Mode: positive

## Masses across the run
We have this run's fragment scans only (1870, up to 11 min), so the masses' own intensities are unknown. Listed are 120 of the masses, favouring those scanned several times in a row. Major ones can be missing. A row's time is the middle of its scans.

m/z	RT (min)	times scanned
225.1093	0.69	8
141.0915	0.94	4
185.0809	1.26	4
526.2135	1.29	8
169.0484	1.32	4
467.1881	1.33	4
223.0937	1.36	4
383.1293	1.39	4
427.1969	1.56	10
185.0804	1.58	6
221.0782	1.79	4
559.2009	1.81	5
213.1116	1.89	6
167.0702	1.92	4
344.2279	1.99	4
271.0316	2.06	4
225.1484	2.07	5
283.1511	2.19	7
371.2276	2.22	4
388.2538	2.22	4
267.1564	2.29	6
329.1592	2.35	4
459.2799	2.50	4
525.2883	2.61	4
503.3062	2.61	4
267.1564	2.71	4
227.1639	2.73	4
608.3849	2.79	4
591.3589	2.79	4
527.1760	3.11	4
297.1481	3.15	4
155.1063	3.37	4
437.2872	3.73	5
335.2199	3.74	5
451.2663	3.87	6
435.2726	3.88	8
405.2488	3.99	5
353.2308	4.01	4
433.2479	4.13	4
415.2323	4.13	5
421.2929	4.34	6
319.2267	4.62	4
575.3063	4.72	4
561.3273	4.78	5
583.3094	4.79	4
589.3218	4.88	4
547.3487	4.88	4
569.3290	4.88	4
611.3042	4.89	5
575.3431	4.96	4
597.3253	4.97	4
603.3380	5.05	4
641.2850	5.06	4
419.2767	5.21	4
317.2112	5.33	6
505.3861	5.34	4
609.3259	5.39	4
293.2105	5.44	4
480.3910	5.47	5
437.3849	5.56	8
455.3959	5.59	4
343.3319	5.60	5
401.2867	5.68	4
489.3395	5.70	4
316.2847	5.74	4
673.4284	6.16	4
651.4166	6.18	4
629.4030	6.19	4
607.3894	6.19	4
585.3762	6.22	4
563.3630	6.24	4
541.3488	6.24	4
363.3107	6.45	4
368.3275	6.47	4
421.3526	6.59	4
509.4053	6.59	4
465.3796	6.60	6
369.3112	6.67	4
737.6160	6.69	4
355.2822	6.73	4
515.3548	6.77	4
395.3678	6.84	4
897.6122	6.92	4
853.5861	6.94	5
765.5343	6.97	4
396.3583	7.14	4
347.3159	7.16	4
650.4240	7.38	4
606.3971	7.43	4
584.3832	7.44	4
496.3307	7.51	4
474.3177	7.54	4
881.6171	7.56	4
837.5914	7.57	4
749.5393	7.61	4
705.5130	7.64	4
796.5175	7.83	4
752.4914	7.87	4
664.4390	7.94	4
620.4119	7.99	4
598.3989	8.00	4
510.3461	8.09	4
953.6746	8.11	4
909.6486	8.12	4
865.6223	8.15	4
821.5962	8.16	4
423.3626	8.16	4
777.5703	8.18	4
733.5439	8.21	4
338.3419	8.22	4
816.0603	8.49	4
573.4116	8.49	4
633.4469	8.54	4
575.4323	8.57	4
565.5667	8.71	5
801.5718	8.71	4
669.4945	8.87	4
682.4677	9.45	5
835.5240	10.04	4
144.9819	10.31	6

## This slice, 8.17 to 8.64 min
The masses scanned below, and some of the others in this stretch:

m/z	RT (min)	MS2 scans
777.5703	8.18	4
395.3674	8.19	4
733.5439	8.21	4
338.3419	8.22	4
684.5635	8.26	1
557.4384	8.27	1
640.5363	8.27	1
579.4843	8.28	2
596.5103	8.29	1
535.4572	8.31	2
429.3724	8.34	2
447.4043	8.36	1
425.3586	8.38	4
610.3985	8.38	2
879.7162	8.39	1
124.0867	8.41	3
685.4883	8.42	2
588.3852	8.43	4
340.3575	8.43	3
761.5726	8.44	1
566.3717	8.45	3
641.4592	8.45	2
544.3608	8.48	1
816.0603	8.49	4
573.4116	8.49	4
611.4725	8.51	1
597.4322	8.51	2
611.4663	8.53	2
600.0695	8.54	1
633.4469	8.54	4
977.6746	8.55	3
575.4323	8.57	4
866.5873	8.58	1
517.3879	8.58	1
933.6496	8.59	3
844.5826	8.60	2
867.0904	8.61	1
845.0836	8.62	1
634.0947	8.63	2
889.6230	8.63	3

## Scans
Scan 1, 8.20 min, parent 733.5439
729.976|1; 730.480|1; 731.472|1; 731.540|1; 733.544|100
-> Ion formula probably C38H78NaO11+. Another ion of the same compound would help confirm this.

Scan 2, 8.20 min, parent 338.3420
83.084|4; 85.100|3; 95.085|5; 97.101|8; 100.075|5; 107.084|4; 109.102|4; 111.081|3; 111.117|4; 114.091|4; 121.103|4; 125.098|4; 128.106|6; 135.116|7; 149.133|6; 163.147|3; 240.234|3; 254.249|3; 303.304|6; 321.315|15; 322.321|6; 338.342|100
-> A weak lead: FA 22:1 amide, C22H43NO, [M+H]+. (p = 0.57).
Fragment ions:
- m/z 338.342 precursor
- m/z 321.315 C22H41O+ loss of NH3
- m/z 303.304 C22H39+ loss of H2O + NH3
- m/z 163.147 C12H19+
- m/z 149.133 C11H17+
- m/z 135.116 C10H15+
- m/z 128.106 C7H14NO+
- m/z 114.091 C6H12NO+
- m/z 111.117 C8H15+
- m/z 111.081 C7H11O+
- m/z 100.075 C5H10NO+
- m/z 97.101 C7H13+
- m/z 95.085 C7H11+

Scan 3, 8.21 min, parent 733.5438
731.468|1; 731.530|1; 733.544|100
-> Ion formula probably C38H78NaO11+. Another ion of the same compound would help confirm this.

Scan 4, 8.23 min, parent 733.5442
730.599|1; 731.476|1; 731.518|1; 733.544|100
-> Ion formula probably C38H78NaO11+. Another ion of the same compound would help confirm this.

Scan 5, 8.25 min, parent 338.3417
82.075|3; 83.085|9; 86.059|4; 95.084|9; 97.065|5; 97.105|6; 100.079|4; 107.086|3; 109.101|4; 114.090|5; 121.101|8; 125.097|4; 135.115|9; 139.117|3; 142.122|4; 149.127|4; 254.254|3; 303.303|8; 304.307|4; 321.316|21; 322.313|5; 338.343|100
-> Ion formula C22H44NO+; adduct and structure open. This scan alone may not settle the call.

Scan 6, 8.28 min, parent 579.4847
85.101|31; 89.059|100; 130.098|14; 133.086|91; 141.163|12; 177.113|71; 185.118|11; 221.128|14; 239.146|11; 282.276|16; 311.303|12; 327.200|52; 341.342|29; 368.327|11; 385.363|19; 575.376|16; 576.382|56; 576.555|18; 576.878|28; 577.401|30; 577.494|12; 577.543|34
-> By mass alone: 133.086 C6H13O3+, 89.059 C4H9O2+, 85.101 C6H13+. Often a marker: 133.086 (polyethylene glycol unit), 89.059 (polyethylene glycol unit); isomers are possible.

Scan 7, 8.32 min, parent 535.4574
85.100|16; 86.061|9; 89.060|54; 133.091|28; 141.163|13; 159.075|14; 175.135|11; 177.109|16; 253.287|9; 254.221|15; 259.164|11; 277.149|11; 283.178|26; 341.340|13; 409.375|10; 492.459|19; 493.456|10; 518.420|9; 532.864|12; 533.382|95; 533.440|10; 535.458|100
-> Ion formula probably C30H63O7+.

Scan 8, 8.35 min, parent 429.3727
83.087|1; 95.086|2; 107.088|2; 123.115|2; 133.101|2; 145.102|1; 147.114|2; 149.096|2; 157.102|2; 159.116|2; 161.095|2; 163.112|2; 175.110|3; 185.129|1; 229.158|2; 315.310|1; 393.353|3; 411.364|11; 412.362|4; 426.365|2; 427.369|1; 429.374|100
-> Ion formula C29H49O2+; adduct and structure open. This scan alone may not settle the call.

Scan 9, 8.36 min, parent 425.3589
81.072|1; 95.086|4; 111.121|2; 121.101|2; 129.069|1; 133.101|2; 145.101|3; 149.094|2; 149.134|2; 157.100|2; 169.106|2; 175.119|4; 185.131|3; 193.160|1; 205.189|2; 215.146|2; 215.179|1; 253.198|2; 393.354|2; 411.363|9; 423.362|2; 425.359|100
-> Ion formula probably C24H50NaO4+. Another ion of the same compound would help confirm this.

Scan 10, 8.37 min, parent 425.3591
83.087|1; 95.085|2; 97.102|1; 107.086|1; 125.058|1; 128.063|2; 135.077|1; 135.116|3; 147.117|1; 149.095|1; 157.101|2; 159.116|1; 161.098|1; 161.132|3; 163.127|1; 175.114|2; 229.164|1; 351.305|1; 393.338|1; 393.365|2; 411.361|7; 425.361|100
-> Ion formula C24H50NaO4+; adduct and structure open. Another ion of the same compound would help confirm this.

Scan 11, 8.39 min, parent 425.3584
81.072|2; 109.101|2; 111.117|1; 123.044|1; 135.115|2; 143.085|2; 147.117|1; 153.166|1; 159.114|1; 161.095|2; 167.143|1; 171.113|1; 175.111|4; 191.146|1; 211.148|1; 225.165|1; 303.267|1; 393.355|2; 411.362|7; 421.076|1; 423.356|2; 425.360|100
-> By mass alone: 167.143 C11H19O+, 147.117 C11H15+, 143.085 C11H11+, 123.044 C7H7O2+, 111.117 C8H15+, 109.101 C8H13+.

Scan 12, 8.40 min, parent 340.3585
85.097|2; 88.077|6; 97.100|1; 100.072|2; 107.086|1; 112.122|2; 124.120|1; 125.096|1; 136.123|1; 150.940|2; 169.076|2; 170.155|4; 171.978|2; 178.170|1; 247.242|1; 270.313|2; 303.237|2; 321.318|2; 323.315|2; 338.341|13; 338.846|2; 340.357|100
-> Ion formula C22H46NO+; adduct and structure open. This scan alone may not settle the call.

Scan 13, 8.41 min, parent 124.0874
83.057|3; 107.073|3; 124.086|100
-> Ion formula probably C6H10N3+. This scan alone may not settle the call.

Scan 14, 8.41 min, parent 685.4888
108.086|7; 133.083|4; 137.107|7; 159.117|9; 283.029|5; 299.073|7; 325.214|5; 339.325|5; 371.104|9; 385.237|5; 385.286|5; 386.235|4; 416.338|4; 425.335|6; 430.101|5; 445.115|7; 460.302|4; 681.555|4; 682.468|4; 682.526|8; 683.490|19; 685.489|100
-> Ion formula probably C38H69O10+. This scan alone may not settle the call.

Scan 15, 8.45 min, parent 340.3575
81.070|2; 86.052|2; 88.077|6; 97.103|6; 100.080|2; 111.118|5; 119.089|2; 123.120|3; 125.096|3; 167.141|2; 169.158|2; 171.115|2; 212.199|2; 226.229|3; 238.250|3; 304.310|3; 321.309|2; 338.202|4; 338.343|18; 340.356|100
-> Ion formula probably C22H46NO+.

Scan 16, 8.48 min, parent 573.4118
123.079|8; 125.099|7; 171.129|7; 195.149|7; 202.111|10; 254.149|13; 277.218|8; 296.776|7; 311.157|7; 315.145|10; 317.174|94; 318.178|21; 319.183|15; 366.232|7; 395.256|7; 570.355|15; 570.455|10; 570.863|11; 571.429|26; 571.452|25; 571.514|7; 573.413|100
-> Ion formula probably C33H58NaO6+. This scan alone may not settle the call.

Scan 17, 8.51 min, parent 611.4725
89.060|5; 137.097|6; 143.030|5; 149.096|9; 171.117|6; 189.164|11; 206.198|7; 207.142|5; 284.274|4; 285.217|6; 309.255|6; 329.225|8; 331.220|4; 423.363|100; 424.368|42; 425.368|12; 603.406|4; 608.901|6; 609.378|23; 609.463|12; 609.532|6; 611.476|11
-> By mass alone: 171.117 C13H15+, 149.096 C10H13O+.

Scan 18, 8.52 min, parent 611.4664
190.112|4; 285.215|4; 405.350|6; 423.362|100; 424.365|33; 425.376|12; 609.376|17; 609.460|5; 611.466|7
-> Ion formula probably C39H63O5+. (p = 0.63).
Fragment ions:
- m/z 611.466 precursor
- m/z 425.376 C30H49O+ loss of C9H14O4
- m/z 423.362 C30H47O+ loss of C9H16O4
- m/z 405.350 C30H45+

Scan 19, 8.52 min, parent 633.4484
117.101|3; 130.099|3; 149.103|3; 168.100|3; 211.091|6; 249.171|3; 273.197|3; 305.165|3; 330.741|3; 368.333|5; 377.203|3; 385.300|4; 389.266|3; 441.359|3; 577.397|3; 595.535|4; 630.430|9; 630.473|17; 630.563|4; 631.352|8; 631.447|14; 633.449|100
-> Ion formula probably C39H62NaO5+. Another ion of the same compound would help confirm this.

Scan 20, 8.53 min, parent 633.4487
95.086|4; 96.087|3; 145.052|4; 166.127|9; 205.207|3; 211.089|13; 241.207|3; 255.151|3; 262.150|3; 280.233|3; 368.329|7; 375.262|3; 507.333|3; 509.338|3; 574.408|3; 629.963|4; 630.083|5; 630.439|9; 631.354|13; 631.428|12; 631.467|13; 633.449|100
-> Ion formula probably C39H62NaO5+. Another ion of the same compound would help confirm this.

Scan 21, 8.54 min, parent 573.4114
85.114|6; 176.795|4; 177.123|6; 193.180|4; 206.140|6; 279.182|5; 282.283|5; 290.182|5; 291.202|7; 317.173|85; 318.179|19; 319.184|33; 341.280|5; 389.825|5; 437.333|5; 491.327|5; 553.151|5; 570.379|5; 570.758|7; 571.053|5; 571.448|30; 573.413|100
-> Ion formula probably C33H58NaO6+.

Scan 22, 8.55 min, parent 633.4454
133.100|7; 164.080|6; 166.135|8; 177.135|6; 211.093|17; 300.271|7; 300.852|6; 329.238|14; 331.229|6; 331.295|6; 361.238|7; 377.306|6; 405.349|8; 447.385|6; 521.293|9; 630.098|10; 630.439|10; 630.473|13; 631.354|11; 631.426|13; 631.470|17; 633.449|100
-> Ion formula probably C39H62NaO5+. Another ion of the same compound would help confirm this.

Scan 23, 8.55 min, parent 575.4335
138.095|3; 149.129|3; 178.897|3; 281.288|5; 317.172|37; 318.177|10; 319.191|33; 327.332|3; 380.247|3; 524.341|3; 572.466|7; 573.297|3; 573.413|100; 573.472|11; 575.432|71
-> Ion formula probably C35H59O6+. This scan alone may not settle the call.

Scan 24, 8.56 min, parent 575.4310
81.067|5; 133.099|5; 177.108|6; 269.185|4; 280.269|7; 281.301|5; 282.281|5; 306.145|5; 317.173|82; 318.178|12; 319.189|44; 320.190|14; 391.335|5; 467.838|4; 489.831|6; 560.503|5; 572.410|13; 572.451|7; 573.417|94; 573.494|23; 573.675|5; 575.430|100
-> Ion formula probably C35H59O6+.

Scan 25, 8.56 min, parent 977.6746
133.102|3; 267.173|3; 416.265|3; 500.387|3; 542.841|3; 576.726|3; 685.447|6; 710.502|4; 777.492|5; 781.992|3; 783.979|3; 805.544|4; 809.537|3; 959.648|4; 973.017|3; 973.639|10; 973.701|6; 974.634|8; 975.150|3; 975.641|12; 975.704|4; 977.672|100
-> By mass alone: 133.102 C10H13+.

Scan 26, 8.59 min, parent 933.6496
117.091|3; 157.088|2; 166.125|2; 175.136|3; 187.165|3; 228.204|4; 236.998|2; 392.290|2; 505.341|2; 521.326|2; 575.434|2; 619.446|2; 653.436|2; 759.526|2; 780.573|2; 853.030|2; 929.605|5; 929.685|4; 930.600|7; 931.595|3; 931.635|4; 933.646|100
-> Ion formula probably C48H94NaO15+. Another ion of the same compound would help confirm this.

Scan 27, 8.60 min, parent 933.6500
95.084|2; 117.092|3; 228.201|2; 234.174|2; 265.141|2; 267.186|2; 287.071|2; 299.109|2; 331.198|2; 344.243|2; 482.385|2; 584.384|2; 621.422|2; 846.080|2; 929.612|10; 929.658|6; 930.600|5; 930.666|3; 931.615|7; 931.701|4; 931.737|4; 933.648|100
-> Ion formula probably C48H94NaO15+. Another ion of the same compound would help confirm this.

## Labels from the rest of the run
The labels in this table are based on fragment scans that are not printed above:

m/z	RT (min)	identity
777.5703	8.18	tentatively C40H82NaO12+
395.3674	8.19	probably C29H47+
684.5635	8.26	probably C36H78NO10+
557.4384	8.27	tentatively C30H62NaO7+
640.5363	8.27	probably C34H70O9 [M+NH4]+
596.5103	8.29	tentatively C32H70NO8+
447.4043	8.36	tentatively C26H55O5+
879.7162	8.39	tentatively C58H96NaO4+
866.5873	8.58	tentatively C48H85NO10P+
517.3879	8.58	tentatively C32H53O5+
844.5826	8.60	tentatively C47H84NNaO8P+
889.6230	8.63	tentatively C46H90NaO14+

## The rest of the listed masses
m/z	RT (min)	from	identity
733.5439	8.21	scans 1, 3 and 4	tentatively C38H78NaO11+
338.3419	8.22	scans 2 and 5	tentatively FA 22:1 amide, C22H43NO [M+H]+, usually a lab contaminant
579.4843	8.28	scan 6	unlabelled
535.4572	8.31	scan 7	tentatively C30H63O7+
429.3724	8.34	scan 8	probably C29H49O2+
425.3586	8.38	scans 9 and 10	tentatively C24H50NaO4+
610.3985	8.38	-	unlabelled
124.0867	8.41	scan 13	tentatively C6H10N3+
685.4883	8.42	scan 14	tentatively C38H69O10+
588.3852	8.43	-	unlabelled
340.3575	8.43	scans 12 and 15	probably C22H46NO+
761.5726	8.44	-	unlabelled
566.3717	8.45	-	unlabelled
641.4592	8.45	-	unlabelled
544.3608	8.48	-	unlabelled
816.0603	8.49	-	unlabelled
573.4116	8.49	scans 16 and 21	tentatively C33H58NaO6+
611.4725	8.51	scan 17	unlabelled
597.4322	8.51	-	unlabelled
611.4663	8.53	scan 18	tentatively C39H63O5+
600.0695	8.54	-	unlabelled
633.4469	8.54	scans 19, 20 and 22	tentatively C39H62NaO5+
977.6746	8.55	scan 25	unlabelled
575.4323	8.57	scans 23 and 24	tentatively C35H59O6+
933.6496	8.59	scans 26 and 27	tentatively C48H94NaO15+
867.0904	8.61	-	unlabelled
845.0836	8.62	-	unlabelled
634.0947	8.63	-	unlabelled